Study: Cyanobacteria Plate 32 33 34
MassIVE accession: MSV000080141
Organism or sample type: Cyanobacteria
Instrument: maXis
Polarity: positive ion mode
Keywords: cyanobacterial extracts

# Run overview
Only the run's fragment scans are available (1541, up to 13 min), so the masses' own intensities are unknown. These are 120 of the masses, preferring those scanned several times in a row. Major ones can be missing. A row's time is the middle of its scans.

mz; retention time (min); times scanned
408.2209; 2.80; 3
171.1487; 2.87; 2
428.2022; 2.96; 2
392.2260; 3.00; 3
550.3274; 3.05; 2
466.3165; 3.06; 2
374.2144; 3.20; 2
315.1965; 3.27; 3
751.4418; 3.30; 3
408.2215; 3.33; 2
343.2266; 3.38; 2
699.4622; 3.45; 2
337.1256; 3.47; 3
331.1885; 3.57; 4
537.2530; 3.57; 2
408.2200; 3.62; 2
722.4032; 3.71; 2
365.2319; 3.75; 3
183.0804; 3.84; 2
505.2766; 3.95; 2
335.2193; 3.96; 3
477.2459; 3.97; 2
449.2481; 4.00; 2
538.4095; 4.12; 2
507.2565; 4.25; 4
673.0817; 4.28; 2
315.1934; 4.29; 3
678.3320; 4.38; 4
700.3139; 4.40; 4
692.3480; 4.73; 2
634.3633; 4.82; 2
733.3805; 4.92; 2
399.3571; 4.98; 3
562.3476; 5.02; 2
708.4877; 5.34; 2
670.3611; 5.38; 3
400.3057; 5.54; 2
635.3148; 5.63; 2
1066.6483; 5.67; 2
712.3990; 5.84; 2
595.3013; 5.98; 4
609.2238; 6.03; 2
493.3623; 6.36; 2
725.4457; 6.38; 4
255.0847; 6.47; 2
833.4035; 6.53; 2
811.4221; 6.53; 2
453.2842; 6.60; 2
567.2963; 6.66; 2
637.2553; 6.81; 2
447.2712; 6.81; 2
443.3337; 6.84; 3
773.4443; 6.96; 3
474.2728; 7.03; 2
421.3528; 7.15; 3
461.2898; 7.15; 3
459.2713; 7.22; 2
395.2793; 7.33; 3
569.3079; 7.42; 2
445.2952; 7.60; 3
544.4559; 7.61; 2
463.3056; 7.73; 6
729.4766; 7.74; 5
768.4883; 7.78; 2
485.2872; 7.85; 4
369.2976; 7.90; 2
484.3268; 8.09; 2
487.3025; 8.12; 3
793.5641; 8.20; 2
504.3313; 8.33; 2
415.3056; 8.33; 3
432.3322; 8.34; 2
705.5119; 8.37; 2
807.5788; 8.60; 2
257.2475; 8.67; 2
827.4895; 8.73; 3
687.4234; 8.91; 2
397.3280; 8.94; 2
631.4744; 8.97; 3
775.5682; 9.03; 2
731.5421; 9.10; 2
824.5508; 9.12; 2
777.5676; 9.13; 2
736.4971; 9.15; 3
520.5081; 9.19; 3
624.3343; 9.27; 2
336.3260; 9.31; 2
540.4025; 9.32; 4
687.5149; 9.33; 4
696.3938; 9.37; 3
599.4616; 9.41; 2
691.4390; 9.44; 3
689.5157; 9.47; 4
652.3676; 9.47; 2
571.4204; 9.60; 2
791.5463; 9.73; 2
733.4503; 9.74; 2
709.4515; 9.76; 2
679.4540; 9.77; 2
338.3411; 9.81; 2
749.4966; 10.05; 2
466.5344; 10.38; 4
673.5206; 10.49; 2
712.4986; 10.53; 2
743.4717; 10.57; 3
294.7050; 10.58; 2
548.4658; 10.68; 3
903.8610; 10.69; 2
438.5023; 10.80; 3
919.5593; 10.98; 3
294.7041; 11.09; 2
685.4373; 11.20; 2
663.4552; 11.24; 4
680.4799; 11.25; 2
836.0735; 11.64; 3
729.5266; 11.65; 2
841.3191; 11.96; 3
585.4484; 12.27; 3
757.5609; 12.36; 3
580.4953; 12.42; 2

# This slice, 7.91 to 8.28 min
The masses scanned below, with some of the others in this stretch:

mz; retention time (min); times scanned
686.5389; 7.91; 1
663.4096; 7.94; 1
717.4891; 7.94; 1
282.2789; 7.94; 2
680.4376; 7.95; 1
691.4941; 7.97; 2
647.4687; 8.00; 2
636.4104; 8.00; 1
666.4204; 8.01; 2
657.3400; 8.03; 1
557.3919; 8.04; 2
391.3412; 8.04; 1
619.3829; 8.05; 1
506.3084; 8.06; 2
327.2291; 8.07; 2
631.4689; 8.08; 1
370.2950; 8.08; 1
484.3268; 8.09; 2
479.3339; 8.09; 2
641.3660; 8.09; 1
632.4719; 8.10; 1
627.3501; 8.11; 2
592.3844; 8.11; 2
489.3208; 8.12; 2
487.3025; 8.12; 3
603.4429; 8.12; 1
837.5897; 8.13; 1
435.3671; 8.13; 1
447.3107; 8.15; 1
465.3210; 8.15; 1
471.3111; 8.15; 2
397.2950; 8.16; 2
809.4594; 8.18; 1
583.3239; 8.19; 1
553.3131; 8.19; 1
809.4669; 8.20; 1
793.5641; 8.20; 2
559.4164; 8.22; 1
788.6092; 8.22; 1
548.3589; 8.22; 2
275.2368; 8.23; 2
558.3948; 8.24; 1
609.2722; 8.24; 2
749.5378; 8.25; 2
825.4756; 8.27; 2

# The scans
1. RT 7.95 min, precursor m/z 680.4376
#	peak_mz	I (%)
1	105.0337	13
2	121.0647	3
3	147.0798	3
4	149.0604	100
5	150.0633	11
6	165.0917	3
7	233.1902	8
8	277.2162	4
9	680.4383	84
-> Tentatively CCCCCCCCc1ccc(OCCOCCOCCOCCOCCOCCOCCOCCOC(=O)c2ccccc2)cc1 (C37H58O10, [M+NH4]+). (p = 0.68).
Candidates for C37H58O10 [M+NH4]+, with the chance of each:
CCCCCCCCc1ccc(OCCOCCOCCOCCOCCOCCOCCOCCOC(=O)c2ccccc2)cc1 (0.68)
something else (0.32)

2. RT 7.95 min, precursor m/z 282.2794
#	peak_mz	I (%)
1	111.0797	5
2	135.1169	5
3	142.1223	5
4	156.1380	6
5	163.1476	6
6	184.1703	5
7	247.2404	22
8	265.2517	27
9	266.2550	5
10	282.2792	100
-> Precursor loses NH3 to 265.2517. Assigned product ions: 265.2517 C18H33O+, 247.2404 C18H31+. A weak lead: FA 18:1 amide, C18H35NO, [M+H]+. (p = 0.50)

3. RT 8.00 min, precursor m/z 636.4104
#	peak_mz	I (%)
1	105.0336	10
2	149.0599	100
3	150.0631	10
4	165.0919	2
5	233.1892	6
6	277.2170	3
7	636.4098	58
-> Assigned product ions: 149.0599 C9H9O2+, 105.0336 C7H5O+. C35H58NO9+; most likely C35H54O9 as [M+NH4]+. No structure assigned. (p = 0.89). Likely class: Benzene and substituted derivatives.
Candidates for C35H54O9 [M+NH4]+, with the chance of each:
CC(C)(C)CC(C)(C)c1ccc(OCCOCCOCCOCCOCCOCCOCCOC(=O)c2ccccc2)cc1 (in silico) (0.17)
CCCCCCCCc1ccc(OCCOCCOCCOCCOCCOCCOCCOC(=O)c2ccccc2)cc1 (0.04)
something else (0.79)

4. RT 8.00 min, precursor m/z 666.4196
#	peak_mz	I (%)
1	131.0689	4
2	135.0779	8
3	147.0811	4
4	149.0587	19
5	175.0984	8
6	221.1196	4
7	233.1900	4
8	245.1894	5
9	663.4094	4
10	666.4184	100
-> No confident match or formula.

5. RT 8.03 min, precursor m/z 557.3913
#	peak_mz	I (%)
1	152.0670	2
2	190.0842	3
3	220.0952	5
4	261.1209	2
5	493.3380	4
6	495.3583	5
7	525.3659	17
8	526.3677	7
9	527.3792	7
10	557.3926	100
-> Assigned ions: 527.3792 C30H52N2NaO4+, 525.3659 C30H50N2NaO4+. C31H54N2NaO5+; most likely C31H54N2O5 as [M+Na]+. No structure assigned. (p = 0.95).
Candidates for C31H54N2O5 [M+Na]+, with the chance of each:
CCCCCCCCCC(C)=CC(CC=CCCC(=O)N(C)C(COC)C(=O)N1CCCC1C(C)=O)OC (0.33)
something else (0.67)

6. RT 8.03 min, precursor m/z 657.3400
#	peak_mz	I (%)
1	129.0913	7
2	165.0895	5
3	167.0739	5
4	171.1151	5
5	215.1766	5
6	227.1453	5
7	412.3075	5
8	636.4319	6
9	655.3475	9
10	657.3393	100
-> Comes out with scan 3, and the two masses fit one molecule, C35H54O9, as [M+NH4]+ there and [M+K]+ here. So this ion is probably C35H54KO9+.

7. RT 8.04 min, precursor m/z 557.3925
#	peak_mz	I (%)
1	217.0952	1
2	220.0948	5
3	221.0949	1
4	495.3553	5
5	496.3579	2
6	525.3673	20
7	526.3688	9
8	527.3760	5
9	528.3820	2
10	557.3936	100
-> Precursor loses CH4O to 525.3673. C31H54N2NaO5+; most likely C31H54N2O5 as [M+Na]+. No structure assigned. (p = 0.84).
Candidates for C31H54N2O5 [M+Na]+, with the chance of each:
CCCCCCCCCC(C)=CC(CC=CCCC(=O)N(C)C(COC)C(=O)N1CCCC1C(C)=O)OC (0.28)
something else (0.72)

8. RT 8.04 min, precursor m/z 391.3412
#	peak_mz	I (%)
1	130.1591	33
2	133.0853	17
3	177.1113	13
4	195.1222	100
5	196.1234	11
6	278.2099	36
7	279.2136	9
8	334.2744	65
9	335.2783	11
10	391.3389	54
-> Best ion formula, uncertain: C22H47O5+. (p = 0.58).
Candidates for C22H46O5 [M+H]+, with the chance of each:
2-[2-[2-(2-tetradecoxyethoxy)ethoxy]ethoxy]ethanol, CCCCCCCCCCCCCCOCCOCCOCCOCCO (0.38)
2-[2-[2-(2-tetradecan-6-yloxyethoxy)ethoxy]ethoxy]ethanol, CCCCCCCCC(CCCCC)OCCOCCOCCOCCO (0.05)
2-[2-[2-(2-tetradecan-7-yloxyethoxy)ethoxy]ethoxy]ethanol, CCCCCCCC(CCCCCC)OCCOCCOCCOCCO (0.04)
something else (0.53)

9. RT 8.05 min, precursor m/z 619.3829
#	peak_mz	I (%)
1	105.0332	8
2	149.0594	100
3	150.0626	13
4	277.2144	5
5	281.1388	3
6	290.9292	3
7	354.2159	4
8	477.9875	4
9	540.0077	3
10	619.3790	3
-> Elutes with scan 3, and the two masses fit one molecule, C35H54O9, as [M+NH4]+ there and [M+H]+ here. Tentatively CCCCCCCCc1ccc(OCCOCCOCCOCCOCCOCCOCCOC(=O)c2ccccc2)cc1 (C35H54O9, [M+H]+). (p = 0.59). Likely class: Benzene and substituted derivatives.
Candidates for C35H54O9 [M+H]+, with the chance of each:
CCCCCCCCc1ccc(OCCOCCOCCOCCOCCOCCOCCOC(=O)c2ccccc2)cc1 (0.59)
something else (0.41)

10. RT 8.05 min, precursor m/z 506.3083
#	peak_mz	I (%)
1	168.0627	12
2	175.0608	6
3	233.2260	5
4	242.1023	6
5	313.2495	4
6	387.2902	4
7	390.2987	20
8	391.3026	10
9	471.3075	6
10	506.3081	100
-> Not annotated.

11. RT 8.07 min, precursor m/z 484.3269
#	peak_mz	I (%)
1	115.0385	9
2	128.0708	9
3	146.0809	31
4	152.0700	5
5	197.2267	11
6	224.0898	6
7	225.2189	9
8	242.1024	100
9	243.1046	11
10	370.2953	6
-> Best ion formula, uncertain: C26H46NO7+. (p = 0.65)

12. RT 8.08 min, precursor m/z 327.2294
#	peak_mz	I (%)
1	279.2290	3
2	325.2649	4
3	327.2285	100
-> The ion is C20H32NaO2+. This scan alone may not settle the call.

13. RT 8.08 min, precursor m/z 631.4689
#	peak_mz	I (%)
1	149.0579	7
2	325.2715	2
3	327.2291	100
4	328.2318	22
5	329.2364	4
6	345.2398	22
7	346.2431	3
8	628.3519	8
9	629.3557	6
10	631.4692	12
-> Best ion formula, uncertain: C40H64NaO4+. (p = 0.72)

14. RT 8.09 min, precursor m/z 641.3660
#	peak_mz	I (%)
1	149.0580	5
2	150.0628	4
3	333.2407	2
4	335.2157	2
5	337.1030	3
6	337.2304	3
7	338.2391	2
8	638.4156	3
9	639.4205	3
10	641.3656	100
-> Elutes with scan 9, and the two masses fit one molecule, C35H54O9, as [M+H]+ there and [M+Na]+ here. That would make the ion C35H54NaO9+.

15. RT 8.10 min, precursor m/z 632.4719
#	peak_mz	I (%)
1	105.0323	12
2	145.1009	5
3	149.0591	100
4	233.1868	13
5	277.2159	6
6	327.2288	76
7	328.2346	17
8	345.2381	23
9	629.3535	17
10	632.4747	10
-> Best ion formula, uncertain: C40H64NaO4+. What was isolated is the M+1 isotope of that ion. (p = 0.68)

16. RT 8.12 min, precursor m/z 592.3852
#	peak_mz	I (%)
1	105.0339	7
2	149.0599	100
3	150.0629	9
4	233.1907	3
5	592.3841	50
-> Assigned product ions: 149.0599 C9H9O2+, 105.0339 C7H5O+. C33H54NO8+; most likely C33H50O8 as [M+NH4]+. No structure assigned. (p = 0.99). Likely class: Benzene and substituted derivatives.
Candidates for C33H50O8 [M+NH4]+, with the chance of each:
CCCCCCCCc1ccc(OCCOCCOCCOCCOCCOCCOC(=O)c2ccccc2)cc1 (0.16)
CC(C)(C)CC(C)(C)c1ccc(OCCOCCOCCOCCOCCOCCOC(=O)c2ccccc2)cc1 (in silico) (0.15)
something else (0.69)

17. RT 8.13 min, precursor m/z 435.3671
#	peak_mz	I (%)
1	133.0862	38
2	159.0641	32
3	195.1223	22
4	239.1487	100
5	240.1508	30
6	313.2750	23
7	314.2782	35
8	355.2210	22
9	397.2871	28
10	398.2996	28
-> Best ion formula, uncertain: C24H51O6+.

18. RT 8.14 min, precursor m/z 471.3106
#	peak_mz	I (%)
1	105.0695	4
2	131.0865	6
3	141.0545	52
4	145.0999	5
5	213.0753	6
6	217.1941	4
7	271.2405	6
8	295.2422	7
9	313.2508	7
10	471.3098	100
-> Best ion formula, uncertain: C29H43O5+. This ion alone may not settle the call. (p = 0.78)

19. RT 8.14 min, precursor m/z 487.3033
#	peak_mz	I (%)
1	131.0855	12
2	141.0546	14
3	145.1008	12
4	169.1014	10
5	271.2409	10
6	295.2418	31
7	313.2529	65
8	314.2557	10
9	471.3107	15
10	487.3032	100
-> Best ion formula, uncertain: C27H44NaO6+. This scan alone may not settle the call. (p = 0.74)

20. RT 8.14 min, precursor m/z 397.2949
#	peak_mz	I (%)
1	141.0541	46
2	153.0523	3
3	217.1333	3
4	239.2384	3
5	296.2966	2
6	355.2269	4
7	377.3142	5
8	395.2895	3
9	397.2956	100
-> Best ion formula, uncertain: C23H41O5+. This scan alone may not settle the call. (p = 0.71)

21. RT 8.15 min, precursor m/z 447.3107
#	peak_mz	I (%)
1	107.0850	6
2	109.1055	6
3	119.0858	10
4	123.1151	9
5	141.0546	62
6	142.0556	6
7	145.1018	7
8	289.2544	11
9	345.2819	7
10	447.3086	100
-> Best ion formula, uncertain: C27H43O5+. (p = 0.64)

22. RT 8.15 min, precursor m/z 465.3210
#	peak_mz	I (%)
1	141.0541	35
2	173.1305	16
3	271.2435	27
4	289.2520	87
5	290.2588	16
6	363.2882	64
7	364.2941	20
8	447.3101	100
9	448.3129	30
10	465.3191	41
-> Precursor loses H2O to 447.3101. Assigned product ions: 447.3101 C27H43O5+, 363.2882 C23H39O3+, 289.2520 C20H33O+, 141.0541 C7H9O3+. C27H45O6+; most likely C27H44O6 as [M+H]+. No structure assigned. (p = 0.81)

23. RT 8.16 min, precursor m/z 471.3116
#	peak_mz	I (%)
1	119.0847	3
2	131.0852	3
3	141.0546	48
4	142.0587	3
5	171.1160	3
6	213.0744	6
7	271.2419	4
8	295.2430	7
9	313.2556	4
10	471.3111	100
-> Best ion formula, uncertain: C29H43O5+. This ion alone may not settle the call. (p = 0.77)

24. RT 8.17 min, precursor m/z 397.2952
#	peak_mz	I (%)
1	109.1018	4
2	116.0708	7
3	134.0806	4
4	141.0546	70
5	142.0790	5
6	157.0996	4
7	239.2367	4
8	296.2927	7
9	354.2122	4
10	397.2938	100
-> Best ion formula, uncertain: C23H41O5+. This scan alone may not settle the call. (p = 0.71)

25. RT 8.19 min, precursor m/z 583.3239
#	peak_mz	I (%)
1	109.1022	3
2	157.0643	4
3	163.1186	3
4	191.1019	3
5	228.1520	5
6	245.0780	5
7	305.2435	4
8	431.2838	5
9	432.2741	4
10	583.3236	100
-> Best ion formula, uncertain: C32H48NaO8+. This scan alone may not settle the call. (p = 0.77)

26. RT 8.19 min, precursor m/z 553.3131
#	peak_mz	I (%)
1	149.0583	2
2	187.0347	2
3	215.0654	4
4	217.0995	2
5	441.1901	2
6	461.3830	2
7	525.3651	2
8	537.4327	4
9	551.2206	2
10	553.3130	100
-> The ion is C31H46NaO7+. This ion alone may not settle the call.

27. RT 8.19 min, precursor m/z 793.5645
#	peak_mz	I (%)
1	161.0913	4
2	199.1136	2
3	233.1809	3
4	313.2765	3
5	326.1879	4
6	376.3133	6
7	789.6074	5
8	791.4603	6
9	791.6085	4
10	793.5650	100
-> Best ion formula, uncertain: C40H82NaO13+. This ion alone may not settle the call.

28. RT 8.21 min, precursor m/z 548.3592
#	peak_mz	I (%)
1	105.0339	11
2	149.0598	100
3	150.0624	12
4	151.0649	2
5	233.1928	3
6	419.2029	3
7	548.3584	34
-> Assigned ions: 149.0598 C9H9O2+, 105.0339 C7H5O+. C31H50NO7+; most likely C31H46O7 as [M+NH4]+. No structure assigned. (p = 0.99). Likely class: Benzene and substituted derivatives.
Candidates for C31H46O7 [M+NH4]+, with the chance of each:
CC(C)(C)CC(C)(C)c1ccc(OCCOCCOCCOCCOCCOC(=O)c2ccccc2)cc1 (in silico) (0.16)
CCCCCCCCc1ccc(OCCOCCOCCOCCOCCOC(=O)c2ccccc2)cc1 (0.14)
something else (0.70)

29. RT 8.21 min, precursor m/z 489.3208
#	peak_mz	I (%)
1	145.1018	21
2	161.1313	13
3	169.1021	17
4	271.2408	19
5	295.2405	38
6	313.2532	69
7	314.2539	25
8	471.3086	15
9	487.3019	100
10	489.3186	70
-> Precursor loses H2O to 471.3086. Best ion formula, uncertain: C29H45O6+. (p = 0.84)

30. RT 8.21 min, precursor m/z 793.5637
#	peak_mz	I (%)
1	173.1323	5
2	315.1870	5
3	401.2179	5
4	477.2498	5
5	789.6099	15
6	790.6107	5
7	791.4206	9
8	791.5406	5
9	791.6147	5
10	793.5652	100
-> Best ion formula, uncertain: C40H82NaO13+. This ion alone may not settle the call.

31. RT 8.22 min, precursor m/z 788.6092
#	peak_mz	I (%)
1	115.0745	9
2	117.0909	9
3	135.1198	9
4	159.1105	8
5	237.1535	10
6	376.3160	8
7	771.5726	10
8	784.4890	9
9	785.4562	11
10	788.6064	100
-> Best ion formula, uncertain: C40H86NO13+. This scan alone may not settle the call.

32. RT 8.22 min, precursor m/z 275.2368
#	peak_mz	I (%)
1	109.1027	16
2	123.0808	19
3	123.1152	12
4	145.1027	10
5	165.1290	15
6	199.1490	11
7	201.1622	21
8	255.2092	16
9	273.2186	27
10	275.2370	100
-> The ion is C19H31O+. This scan alone may not settle the call.

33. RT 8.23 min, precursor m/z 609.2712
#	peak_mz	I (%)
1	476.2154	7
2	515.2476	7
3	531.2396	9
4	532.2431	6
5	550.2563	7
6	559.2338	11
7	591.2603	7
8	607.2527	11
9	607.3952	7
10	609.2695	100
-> Precursor loses H2O to 591.2603. Assigned ions: 559.2338 C34H31N4O4+, 531.2396 C33H31N4O3+. Best ion formula, uncertain: C35H37N4O6+. (p = 0.62) Likely class: Tetrapyrroles and derivatives.

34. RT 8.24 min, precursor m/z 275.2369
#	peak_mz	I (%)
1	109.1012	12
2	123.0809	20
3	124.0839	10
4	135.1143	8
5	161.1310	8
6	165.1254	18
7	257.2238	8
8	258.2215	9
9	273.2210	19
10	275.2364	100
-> C19H31O+; most likely C19H30O as [M+H]+. No structure assigned.

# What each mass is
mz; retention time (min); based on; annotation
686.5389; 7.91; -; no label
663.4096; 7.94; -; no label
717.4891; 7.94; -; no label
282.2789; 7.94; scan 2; tentatively FA 18:1 amide, C18H35NO [M+H]+, usually a lab contaminant
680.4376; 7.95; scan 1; tentatively CCCCCCCCc1ccc(OCCOCCOCCOCCOCCOCCOCCOCCOC(=O)c2ccccc2)cc1, C37H58O10 [M+NH4]+, usually a lab contaminant
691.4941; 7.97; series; likely a PEG-type polymer or detergent, in a series 44.026 Da apart in neutral mass
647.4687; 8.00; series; likely a PEG-type polymer or detergent, in a series 44.026 Da apart in neutral mass
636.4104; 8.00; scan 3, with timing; probably [M+NH4]+ of the molecule that gives 619.3829 (C35H54O9), usually a lab contaminant
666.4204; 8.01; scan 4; no label
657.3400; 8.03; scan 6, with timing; probably [M+K]+ of the molecule that gives 619.3829 (C35H54O9), usually a lab contaminant
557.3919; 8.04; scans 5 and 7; probably C31H54N2O5 [M+Na]+
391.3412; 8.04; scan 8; tentatively C22H47O5+
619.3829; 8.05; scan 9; tentatively CCCCCCCCc1ccc(OCCOCCOCCOCCOCCOCCOCCOC(=O)c2ccccc2)cc1, C35H54O9 [M+H]+, usually a lab contaminant
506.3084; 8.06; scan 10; no label
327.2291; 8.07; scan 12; probably C20H32NaO2+
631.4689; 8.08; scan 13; tentatively C40H64NaO4+
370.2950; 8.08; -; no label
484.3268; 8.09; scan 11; tentatively C26H46NO7+
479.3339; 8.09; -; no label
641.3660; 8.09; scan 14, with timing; probably [M+Na]+ of the molecule that gives 619.3829 (C35H54O9), usually a lab contaminant
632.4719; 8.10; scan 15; perhaps an isotope peak of C40H64NaO4+
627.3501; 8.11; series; likely a PEG-type polymer or detergent, in a series 44.026 Da apart in neutral mass
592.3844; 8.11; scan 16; probably C33H50O8 [M+NH4]+, in a PEG-type series, so probably a contaminant
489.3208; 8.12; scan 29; tentatively C29H45O6+
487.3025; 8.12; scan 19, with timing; probably [M+Na]+ of the molecule that gives 465.3210 (C27H44O6)
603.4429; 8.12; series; likely a PEG-type polymer or detergent, in a series 44.026 Da apart in neutral mass
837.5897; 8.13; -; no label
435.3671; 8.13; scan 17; tentatively C24H51O6+
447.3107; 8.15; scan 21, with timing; probably [M+H-H2O]+ of the molecule that gives 465.3210 (C27H44O6)
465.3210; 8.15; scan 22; probably C27H44O6 [M+H]+
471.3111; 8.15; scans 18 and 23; tentatively C29H43O5+
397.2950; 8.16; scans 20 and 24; tentatively C23H41O5+
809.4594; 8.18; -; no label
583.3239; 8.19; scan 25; tentatively C32H48NaO8+, in a PEG-type series, so probably a contaminant
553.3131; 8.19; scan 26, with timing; probably [M+Na]+ of the molecule that gives 548.3589 (C31H46O7), in a PEG-type series, so probably a contaminant
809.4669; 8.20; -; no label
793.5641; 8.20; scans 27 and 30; tentatively C40H82NaO13+
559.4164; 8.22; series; likely a PEG-type polymer or detergent, in a series 44.026 Da apart in neutral mass
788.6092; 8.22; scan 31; tentatively C40H86NO13+
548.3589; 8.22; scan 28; probably C31H46O7 [M+NH4]+, in a PEG-type series, so probably a contaminant
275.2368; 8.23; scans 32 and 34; probably C19H30O [M+H]+
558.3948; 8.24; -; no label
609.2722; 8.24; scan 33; tentatively C35H37N4O6+
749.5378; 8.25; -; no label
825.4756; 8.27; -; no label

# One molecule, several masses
- At 8.05 min, 4 masses probably come from one molecule, tentatively CCCCCCCCc1ccc(OCCOCCOCCOCCOCCOCCOCCOC(=O)c2ccccc2)cc1 (C35H54O9), usually a lab contaminant: 619.3829 [M+H]+, 641.3660 [M+Na]+, 636.4104 [M+NH4]+ and 657.3400 [M+K]+.
- At 8.15 min, 3 masses probably come from one molecule, C27H44O6: 465.3210 [M+H]+, 487.3025 [M+Na]+ and 447.3107 [M+H-H2O]+.
- At 8.22 min, 2 masses probably come from one molecule, C31H46O7, in a PEG-type series, so probably a contaminant: 548.3589 [M+NH4]+ and 553.3131 [M+Na]+.